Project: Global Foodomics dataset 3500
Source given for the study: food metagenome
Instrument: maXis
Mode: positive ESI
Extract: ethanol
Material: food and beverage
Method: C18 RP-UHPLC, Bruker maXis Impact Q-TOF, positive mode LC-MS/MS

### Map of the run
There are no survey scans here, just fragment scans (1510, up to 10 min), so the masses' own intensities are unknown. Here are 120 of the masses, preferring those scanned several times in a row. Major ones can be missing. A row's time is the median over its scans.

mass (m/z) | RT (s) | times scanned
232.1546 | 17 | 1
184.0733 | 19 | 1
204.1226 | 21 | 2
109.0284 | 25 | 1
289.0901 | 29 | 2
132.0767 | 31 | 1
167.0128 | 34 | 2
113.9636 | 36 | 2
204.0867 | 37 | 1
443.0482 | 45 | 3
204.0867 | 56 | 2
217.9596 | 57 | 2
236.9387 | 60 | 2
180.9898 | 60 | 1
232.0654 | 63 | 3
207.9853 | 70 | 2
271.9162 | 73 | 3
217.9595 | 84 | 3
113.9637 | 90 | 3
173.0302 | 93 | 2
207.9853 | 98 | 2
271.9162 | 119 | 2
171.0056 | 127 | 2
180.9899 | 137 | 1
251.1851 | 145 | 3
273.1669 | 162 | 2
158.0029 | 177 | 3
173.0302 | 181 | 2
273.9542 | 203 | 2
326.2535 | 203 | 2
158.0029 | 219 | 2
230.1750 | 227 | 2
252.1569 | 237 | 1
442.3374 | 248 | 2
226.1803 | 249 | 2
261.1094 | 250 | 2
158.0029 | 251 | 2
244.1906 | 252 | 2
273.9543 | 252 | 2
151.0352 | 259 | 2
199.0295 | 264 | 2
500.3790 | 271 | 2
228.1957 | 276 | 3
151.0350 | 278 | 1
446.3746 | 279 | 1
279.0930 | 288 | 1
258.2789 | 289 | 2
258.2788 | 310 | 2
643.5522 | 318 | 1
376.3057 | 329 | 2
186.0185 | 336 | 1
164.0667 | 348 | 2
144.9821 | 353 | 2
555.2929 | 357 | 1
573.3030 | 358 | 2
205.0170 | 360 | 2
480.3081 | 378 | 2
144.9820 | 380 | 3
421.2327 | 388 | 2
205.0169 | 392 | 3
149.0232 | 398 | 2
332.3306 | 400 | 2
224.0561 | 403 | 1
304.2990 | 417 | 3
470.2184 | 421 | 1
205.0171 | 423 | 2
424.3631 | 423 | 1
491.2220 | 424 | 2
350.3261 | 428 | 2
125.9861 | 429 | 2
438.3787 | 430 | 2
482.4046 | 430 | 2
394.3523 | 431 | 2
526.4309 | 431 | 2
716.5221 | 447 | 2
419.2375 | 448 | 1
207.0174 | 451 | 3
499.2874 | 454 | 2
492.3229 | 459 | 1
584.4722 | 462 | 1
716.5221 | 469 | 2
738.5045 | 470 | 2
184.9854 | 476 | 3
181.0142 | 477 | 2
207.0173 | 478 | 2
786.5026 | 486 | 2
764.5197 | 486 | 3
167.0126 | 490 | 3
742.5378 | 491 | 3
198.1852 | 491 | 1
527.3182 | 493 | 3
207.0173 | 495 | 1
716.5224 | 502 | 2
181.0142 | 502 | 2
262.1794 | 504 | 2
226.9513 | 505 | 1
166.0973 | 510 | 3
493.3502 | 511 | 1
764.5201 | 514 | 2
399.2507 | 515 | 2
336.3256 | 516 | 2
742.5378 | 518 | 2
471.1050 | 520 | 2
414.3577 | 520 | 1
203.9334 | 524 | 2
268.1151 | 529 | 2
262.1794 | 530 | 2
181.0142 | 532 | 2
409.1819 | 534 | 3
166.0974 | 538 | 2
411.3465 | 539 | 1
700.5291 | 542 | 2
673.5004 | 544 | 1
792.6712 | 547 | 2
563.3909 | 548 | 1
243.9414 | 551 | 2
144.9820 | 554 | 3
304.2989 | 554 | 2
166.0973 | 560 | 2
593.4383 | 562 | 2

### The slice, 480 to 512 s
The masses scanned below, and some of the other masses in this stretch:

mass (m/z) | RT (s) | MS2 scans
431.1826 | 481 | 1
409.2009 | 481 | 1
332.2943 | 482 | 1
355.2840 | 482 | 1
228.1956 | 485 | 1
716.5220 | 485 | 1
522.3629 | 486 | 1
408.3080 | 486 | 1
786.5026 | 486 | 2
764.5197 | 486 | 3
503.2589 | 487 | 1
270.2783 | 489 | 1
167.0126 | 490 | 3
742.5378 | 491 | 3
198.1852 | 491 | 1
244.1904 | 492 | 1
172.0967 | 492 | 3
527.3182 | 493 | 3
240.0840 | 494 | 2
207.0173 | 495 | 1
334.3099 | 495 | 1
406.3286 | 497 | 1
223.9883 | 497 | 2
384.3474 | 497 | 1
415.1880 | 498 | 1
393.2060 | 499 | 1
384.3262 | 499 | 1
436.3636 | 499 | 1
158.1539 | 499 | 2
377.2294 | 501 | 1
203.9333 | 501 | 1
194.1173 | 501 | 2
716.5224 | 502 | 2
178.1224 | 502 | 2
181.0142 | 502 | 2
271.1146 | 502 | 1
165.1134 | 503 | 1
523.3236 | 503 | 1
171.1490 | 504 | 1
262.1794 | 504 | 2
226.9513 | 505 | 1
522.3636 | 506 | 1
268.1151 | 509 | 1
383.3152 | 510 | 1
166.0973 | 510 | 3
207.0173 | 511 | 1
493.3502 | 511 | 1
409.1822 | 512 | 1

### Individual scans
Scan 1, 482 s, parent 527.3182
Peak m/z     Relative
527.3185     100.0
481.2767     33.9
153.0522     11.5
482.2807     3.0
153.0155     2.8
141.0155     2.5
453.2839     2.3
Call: C26H48NaO9+; most likely C26H48O9 as [M+Na]+. No structure assigned. Confidence 0.93.
Annotated peaks: 527.3185: C26H48NaO9+ precursor | 481.2767: C24H42NaO8+ loss of C2H6O | 153.0522: C6H10NaO3+ | 153.0155: C5H6NaO4+ | 141.0155: C4H6NaO4+

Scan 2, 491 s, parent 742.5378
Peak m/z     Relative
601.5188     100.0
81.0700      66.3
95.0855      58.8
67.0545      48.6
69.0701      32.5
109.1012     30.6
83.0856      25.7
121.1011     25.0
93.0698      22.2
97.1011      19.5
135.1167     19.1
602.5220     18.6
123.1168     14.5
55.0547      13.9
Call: Lipid: PE 36:3 (C41H76NO8P, [M+H]+).
Annotated peaks: 601.5188: C39H69O4+ | 135.1167: C10H15+ | 123.1168: C9H15+ | 121.1011: C9H13+ | 109.1012: C8H13+ | 97.1011: C7H13+ | 95.0855: C7H11+ | 93.0698: C7H9+ | 83.0856: C6H11+ | 81.0700: C6H9+ | 69.0701: C5H9+ | 67.0545: C5H7+ | 55.0547: C4H7+

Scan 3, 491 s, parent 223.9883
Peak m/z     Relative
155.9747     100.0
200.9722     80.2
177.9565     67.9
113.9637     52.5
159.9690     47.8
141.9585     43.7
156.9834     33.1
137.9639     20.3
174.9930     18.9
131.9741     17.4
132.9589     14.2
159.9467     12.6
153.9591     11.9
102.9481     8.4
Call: Reads as inorganic or metal-containing ion. Confidence 0.80.

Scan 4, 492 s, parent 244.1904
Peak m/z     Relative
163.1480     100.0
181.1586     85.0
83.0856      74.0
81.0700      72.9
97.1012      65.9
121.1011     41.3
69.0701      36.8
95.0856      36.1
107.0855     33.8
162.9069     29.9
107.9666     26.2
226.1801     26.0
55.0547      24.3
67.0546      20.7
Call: C13H26NO3+; most likely C13H25NO3 as [M+H]+. No structure assigned. Confidence 0.93. Class: Fatty Acyls.
Ranked candidates for C13H25NO3 [M+H]+: 13-amino-13-oxotridecanoic acid, NC(=O)CCCCCCCCCCCC(=O)O (in silico), p=13% | other, p=87%
Annotated peaks: 226.1801: C13H24NO2+ loss of H2O | 181.1586: C12H21O+ loss of CH5NO2 | 163.1480: C12H19+ | 121.1011: C9H13+ | 107.0855: C8H11+ | 97.1012: C7H13+ | 95.0856: C7H11+ | 83.0856: C6H11+ | 81.0700: C6H9+ | 69.0701: C5H9+ | 67.0546: C5H7+ | 55.0547: C4H7+

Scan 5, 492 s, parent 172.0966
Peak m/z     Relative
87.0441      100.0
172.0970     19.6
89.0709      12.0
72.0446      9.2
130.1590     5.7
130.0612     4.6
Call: Composition C8H14NO3+; not identified further. Confidence 0.91.
Annotated peaks: 172.0970: C8H14NO3+ precursor | 87.0441: C4H7O2+ loss of C4H7NO | 72.0446: C3H6NO+

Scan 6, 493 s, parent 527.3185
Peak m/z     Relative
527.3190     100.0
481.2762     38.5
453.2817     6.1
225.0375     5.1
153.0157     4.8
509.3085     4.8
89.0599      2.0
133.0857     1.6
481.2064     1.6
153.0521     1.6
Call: C26H48NaO9+; most likely C26H48O9 as [M+Na]+. No structure assigned. Confidence 0.92.
Annotated peaks: 527.3190: C26H48NaO9+ precursor | 509.3085: C26H46NaO8+ loss of H2O | 481.2762: C24H42NaO8+ loss of C2H6O | 453.2817: C23H42NaO7+ loss of C3H6O2 | 225.0375: C8H10NaO6+ | 153.0521: C6H10NaO3+ | 153.0157: C5H6NaO4+ | 133.0857: C6H13O3+ | 89.0599: C4H9O2+

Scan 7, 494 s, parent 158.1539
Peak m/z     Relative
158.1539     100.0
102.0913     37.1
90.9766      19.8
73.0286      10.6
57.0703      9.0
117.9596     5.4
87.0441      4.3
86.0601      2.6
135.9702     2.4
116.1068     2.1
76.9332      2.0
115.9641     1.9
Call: Ion formula probably C9H20NO+. Confidence 0.66.
Annotated peaks: 158.1539: C9H20NO+ precursor | 116.1068: C6H14NO+ loss of C3H6 | 102.0913: C5H12NO+ loss of C4H8 | 86.0601: C4H8NO+ loss of C5H12 | 57.0703: C4H9+

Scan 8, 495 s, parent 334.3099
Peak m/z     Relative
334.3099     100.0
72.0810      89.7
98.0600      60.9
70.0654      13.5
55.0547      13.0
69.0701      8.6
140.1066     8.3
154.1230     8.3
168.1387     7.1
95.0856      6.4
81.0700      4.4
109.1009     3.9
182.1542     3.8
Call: Composition C22H40NO+; not identified further. Confidence 1.00. Class: Pyrrolidines.
Annotated peaks: 334.3099: C22H40NO+ precursor | 182.1542: C11H20NO+ | 168.1387: C10H18NO+ | 154.1230: C9H16NO+ | 140.1066: C8H14NO+ | 109.1009: C8H13+ | 98.0600: C5H8NO+ | 95.0856: C7H11+ | 81.0700: C6H9+ | 72.0810: C4H10N+ | 70.0654: C4H8N+ | 69.0701: C5H9+ | 55.0547: C4H7+

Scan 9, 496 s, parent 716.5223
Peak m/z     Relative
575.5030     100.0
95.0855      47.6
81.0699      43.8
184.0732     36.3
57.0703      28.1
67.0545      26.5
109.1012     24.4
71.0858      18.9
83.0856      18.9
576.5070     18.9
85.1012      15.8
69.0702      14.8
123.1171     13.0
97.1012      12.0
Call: Composition C39H75NO8P+; not identified further. Confidence 1.00. Class: Glycerophospholipids.
Annotated peaks: 575.5030: C37H67O4+ | 184.0732: C5H15NO4P+ | 123.1171: C9H15+ | 109.1012: C8H13+ | 97.1012: C7H13+ | 95.0855: C7H11+ | 85.1012: C6H13+ | 83.0856: C6H11+ | 81.0699: C6H9+ | 71.0858: C5H11+ | 69.0702: C5H9+ | 67.0545: C5H7+ | 57.0703: C4H9+

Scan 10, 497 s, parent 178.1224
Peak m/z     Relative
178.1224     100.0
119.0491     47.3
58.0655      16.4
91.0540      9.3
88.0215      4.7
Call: Composition C11H16NO+; not identified further. Confidence 1.00. Class: Benzene and substituted derivatives.
Ranked candidates for C11H16NO [M]+: (3-formylphenyl)methyl-trimethylazanium, C[N+](C)(C)Cc1cccc(C=O)c1, p=34% | (2-formylphenyl)methyl-trimethylazanium, C[N+](C)(C)Cc1ccccc1C=O, p=27% | trimethyl(phenacyl)azanium, C[N+](C)(C)CC(=O)c1ccccc1, p=16% | (4-formylphenyl)methyl-trimethylazanium, C[N+](C)(C)Cc1ccc(C=O)cc1, p=4% | other, p=19%
Annotated peaks: 178.1224: C11H16NO+ precursor | 119.0491: C8H7O+ loss of C3H9N | 91.0540: C7H7+ loss of C4H9NO | 58.0655: C3H8N+

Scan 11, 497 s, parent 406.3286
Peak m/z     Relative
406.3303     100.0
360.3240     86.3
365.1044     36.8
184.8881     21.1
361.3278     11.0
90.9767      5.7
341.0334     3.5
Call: C23H45NNaO3+; most likely C23H45NO3 as [M+Na]+. No structure assigned. Another ion of the same compound would help confirm this. Confidence 0.92.
Annotated peaks: 406.3303: C23H45NNaO3+ precursor | 360.3240: C22H43NNaO+ loss of CH2O2

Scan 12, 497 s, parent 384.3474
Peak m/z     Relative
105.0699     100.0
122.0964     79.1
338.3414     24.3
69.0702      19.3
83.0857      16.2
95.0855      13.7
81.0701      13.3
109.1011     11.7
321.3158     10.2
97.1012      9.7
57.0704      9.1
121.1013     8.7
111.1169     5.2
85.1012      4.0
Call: Comes out with scan 11, and the two masses fit one molecule, C23H45NO3, as [M+Na]+ there and [M+H]+ here. That would make the ion C23H46NO3+.
Ranked candidates for C23H45NO3 [M+H]+: 23-amino-23-oxotricosanoic acid, NC(=O)CCCCCCCCCCCCCCCCCCCCCC(=O)O, p=23% | other, p=77%
Annotated peaks: 338.3414: C22H44NO+ loss of CH2O2 | 321.3158: C22H41O+ loss of CH5NO2 | 122.0964: C8H12N+ | 121.1013: C9H13+ | 111.1169: C8H15+ | 109.1011: C8H13+ | 105.0699: C8H9+ | 97.1012: C7H13+ | 95.0855: C7H11+ | 85.1012: C6H13+ | 83.0857: C6H11+ | 81.0701: C6H9+ | 69.0702: C5H9+ | 57.0704: C4H9+

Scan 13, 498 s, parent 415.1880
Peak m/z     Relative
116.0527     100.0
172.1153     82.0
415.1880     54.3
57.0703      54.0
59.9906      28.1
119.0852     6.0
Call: C18H36N2NaOS3+; most likely C18H36N2OS3 as [M+Na]+. No structure assigned. Another ion of the same compound would help confirm this. Confidence 0.83.
Annotated peaks: 415.1880: C18H36N2NaOS3+ precursor | 172.1153: C9H18NS+ | 119.0852: C9H11+ | 116.0527: C5H10NS+ | 59.9906: CH2NS+ | 57.0703: C4H9+

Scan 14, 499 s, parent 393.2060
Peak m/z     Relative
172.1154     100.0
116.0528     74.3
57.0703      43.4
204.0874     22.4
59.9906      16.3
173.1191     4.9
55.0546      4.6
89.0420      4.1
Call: Comes out with scan 13, and together they fit one molecule, C18H36N2OS3, as [M+Na]+ there and [M+H]+ here. So this ion is probably C18H37N2OS3+.
Ranked candidates for C18H36N2OS3 [M+H]+: CCCCN(CCCC)C(=O)SSC(=S)N(CCCC)CCCC (in silico), p=16% | CCCCN(CCCC)C(=S)S(=O)C(=S)N(CCCC)CCCC (in silico), p=3% | other, p=81%
Annotated peaks: 204.0874: C9H18NS2+ | 172.1154: C9H18NS+ | 116.0528: C5H10NS+ | 89.0420: C4H9S+ | 59.9906: CH2NS+ | 57.0703: C4H9+ | 55.0546: C4H7+

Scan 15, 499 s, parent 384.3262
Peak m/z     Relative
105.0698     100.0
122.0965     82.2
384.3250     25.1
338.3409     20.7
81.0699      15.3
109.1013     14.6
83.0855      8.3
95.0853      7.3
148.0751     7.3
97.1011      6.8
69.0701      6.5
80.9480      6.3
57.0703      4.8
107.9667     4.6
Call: C26H42NO+; most likely C26H41NO as [M+H]+. No structure assigned. Confidence 0.72. Class: Fatty Acyls.
Annotated peaks: 384.3250: C26H42NO+ precursor | 148.0751: C9H10NO+ | 122.0965: C8H12N+ | 109.1013: C8H13+ | 105.0698: C8H9+ | 97.1011: C7H13+ | 95.0853: C7H11+ | 83.0855: C6H11+ | 81.0699: C6H9+ | 69.0701: C5H9+ | 57.0703: C4H9+

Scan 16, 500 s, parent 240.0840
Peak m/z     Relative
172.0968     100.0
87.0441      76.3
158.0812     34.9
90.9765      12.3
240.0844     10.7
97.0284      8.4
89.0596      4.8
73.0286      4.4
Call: Ion formula probably C9H15NNaO5+. Another ion of the same compound would help confirm this. Confidence 0.88.
Annotated peaks: 240.0844: C9H15NNaO5+ precursor | 172.0968: C8H14NO3+ loss of CHNaO2 | 158.0812: C7H12NO3+ loss of C2H3NaO2 | 97.0284: C5H5O2+ | 89.0596: C4H9O2+ | 87.0441: C4H7O2+ | 73.0286: C3H5O2+

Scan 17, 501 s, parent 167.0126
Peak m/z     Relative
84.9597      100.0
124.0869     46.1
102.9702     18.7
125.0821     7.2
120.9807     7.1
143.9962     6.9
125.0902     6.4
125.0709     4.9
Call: Likely calcium adduct ion: CaC5H7N2O2+. Confidence 0.89.

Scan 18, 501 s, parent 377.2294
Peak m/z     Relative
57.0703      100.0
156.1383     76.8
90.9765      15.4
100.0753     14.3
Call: Small ions: 156.1383 C9H18NO+, 57.0703 C4H9+.

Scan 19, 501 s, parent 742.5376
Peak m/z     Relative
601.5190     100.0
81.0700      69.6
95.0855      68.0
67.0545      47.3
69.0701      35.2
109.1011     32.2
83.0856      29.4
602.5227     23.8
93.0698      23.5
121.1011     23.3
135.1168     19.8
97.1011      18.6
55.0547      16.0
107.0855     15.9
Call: Level 3: PE 36:3 | C41H76NO8P | [M+H]+.
Annotated peaks: 601.5190: C39H69O4+ | 135.1168: C10H15+ | 121.1011: C9H13+ | 109.1011: C8H13+ | 107.0855: C8H11+ | 97.1011: C7H13+ | 95.0855: C7H11+ | 93.0698: C7H9+ | 83.0856: C6H11+ | 81.0700: C6H9+ | 69.0701: C5H9+ | 67.0545: C5H7+ | 55.0547: C4H7+

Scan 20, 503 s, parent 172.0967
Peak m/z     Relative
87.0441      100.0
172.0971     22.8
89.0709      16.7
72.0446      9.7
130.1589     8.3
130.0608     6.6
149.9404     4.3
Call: Composition C8H14NO3+; not identified further. Confidence 0.91.
Annotated peaks: 172.0971: C8H14NO3+ precursor | 87.0441: C4H7O2+ loss of C4H7NO | 72.0446: C3H6NO+

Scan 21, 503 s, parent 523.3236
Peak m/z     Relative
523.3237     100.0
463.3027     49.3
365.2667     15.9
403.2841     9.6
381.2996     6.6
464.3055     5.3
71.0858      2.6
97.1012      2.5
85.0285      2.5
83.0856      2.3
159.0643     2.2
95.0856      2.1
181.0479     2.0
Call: C27H48NaO8+; most likely C27H48O8 as [M+Na]+. No structure assigned. Confidence 0.98.
Annotated peaks: 523.3237: C27H48NaO8+ precursor | 463.3027: C25H44NaO6+ loss of C2H4O2 | 403.2841: C25H39O4+ | 381.2996: C23H41O4+ | 365.2667: C20H38NaO4+ | 181.0479: C7H10NaO4+ | 159.0643: C7H11O4+ | 97.1012: C7H13+ | 95.0856: C7H11+ | 85.0285: C4H5O2+ | 83.0856: C6H11+ | 71.0858: C5H11+

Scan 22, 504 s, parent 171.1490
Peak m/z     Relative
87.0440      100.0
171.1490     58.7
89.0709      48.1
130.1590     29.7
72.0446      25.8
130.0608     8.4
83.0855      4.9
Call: C9H19N2O+; most likely C9H18N2O as [M+H]+. No structure assigned.

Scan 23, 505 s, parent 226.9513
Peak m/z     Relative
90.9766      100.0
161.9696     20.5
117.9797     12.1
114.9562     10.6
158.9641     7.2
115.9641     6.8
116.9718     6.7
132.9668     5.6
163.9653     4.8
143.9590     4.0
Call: Reads as salt cluster ion. Confidence 0.80.

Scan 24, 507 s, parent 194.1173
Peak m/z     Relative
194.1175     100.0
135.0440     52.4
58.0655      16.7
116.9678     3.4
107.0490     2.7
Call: [M]+ of C11H16NO2; best candidate, uncertain: (4-carboxyphenyl)methyl-trimethylazanium, C[N+](C)(C)Cc1ccc(C(=O)O)cc1. Confidence 0.58.
Ranked candidates for C11H16NO2 [M]+: (4-carboxyphenyl)methyl-trimethylazanium, C[N+](C)(C)Cc1ccc(C(=O)O)cc1, p=58% | (3-carboxyphenyl)methyl-trimethylazanium, C[N+](C)(C)Cc1cccc(C(=O)O)c1, p=6% | other, p=36%
Annotated peaks: 194.1175: C11H16NO2+ precursor | 135.0440: C8H7O2+ loss of C3H9N | 107.0490: C7H7O+ loss of C4H9NO | 58.0655: C3H8N+

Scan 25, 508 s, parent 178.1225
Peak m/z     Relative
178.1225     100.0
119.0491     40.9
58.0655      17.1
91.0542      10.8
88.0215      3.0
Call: Composition C11H16NO+; not identified further. Confidence 1.00. Class: Benzene and substituted derivatives.
Ranked candidates for C11H16NO [M]+: (3-formylphenyl)methyl-trimethylazanium, C[N+](C)(C)Cc1cccc(C=O)c1, p=34% | (2-formylphenyl)methyl-trimethylazanium, C[N+](C)(C)Cc1ccccc1C=O, p=27% | trimethyl(phenacyl)azanium, C[N+](C)(C)CC(=O)c1ccccc1, p=16% | (4-formylphenyl)methyl-trimethylazanium, C[N+](C)(C)Cc1ccc(C=O)cc1, p=4% | other, p=19%
Annotated peaks: 178.1225: C11H16NO+ precursor | 119.0491: C8H7O+ loss of C3H9N | 91.0542: C7H7+ loss of C4H9NO | 58.0655: C3H8N+

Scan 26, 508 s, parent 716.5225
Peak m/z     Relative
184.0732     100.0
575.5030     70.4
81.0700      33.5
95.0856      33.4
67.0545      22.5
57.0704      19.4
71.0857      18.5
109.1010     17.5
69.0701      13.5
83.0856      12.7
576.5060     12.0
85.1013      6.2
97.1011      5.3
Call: Composition C39H75NO8P+; not identified further. Confidence 1.00. Class: Glycerophospholipids.
Annotated peaks: 575.5030: C37H67O4+ | 184.0732: C5H15NO4P+ | 109.1010: C8H13+ | 97.1011: C7H13+ | 95.0856: C7H11+ | 85.1013: C6H13+ | 83.0856: C6H11+ | 81.0700: C6H9+ | 71.0857: C5H11+ | 69.0701: C5H9+ | 67.0545: C5H7+ | 57.0704: C4H9+

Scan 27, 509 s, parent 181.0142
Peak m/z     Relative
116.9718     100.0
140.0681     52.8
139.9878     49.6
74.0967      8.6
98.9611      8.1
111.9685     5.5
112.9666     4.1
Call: Reads as inorganic or metal-containing ion. Confidence 0.80.

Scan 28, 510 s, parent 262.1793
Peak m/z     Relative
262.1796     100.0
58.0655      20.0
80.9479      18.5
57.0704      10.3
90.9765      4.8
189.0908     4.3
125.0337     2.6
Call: Small ions: 58.0655 C3H8N+, 57.0704 C4H9+.

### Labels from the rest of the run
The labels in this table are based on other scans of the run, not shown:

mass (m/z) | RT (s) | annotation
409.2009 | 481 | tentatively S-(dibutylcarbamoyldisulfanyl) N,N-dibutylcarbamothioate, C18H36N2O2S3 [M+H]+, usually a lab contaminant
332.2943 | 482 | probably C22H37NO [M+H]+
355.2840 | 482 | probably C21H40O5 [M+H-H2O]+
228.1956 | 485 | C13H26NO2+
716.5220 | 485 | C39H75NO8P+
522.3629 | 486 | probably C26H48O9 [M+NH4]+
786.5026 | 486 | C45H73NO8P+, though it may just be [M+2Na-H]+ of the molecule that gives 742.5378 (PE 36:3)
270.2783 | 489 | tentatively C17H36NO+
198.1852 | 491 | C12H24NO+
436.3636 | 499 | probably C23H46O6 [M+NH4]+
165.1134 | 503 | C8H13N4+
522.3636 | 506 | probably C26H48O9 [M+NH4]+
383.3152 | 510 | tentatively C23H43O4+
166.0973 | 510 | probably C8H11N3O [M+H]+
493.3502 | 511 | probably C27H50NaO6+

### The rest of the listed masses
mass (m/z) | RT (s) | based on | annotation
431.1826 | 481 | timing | probably [M+Na]+ of the molecule that gives 409.2009 (C18H36N2O2S3), usually a lab contaminant
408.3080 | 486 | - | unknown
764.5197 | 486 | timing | probably [M+Na]+ of the molecule that gives 742.5378 (PE 36:3)
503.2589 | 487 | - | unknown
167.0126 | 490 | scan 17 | probably a calcium adduct ion
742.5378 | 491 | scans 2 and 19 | PE 36:3, C41H76NO8P [M+H]+
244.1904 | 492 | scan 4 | probably C13H25NO3 [M+H]+
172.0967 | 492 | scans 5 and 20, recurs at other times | C8H14NO3+ (perhaps background, or a peak's tail)
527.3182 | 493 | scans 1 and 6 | probably C26H48O9 [M+Na]+
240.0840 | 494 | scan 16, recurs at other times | tentatively C9H15NNaO5+ (perhaps background, or a peak's tail)
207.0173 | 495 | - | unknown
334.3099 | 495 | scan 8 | C22H40NO+
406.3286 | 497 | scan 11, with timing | probably [M+Na]+ of the molecule that gives 384.3474 (C23H45NO3)
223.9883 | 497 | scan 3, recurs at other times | probably an inorganic or metal-containing ion (perhaps background, or a peak's tail)
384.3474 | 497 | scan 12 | probably C23H45NO3 [M+H]+
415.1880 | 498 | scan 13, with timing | probably [M+Na]+ of the molecule that gives 393.2060 (C18H36N2OS3)
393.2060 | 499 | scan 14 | probably C18H36N2OS3 [M+H]+
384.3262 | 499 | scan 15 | probably C26H41NO [M+H]+
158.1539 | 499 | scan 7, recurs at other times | tentatively C9H20NO+ (perhaps background, or a peak's tail)
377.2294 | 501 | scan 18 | unknown
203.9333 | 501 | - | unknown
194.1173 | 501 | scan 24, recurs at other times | tentatively (4-carboxyphenyl)methyl-trimethylazanium, C11H16NO2 [M]+, usually a lab contaminant (perhaps background, or a peak's tail)
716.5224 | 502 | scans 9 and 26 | C39H75NO8P+
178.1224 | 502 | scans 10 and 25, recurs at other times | C11H16NO+ (perhaps background, or a peak's tail)
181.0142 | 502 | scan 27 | probably an inorganic or metal-containing ion
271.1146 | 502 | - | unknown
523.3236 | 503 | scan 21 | probably C27H48O8 [M+Na]+
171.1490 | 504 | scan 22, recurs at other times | probably C9H18N2O [M+H]+ (perhaps background, or a peak's tail)
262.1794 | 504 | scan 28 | unknown
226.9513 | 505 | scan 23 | probably a salt cluster ion
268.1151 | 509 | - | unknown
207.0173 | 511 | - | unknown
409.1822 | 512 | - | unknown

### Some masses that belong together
- At 481 s, 2 masses probably come from one molecule, tentatively S-(dibutylcarbamoyldisulfanyl) N,N-dibutylcarbamothioate (C18H36N2O2S3), usually a lab contaminant: 409.2009 [M+H]+ and 431.1826 [M+Na]+.
- At 491 s, 2 masses probably come from one molecule, PE 36:3 (C41H76NO8P): 742.5378 [M+H]+ and 764.5197 [M+Na]+.
- At 497 s, 2 masses probably come from one molecule, C23H45NO3: 384.3474 [M+H]+ and 406.3286 [M+Na]+.
- At 499 s, 2 masses probably come from one molecule, C18H36N2OS3: 393.2060 [M+H]+ and 415.1880 [M+Na]+.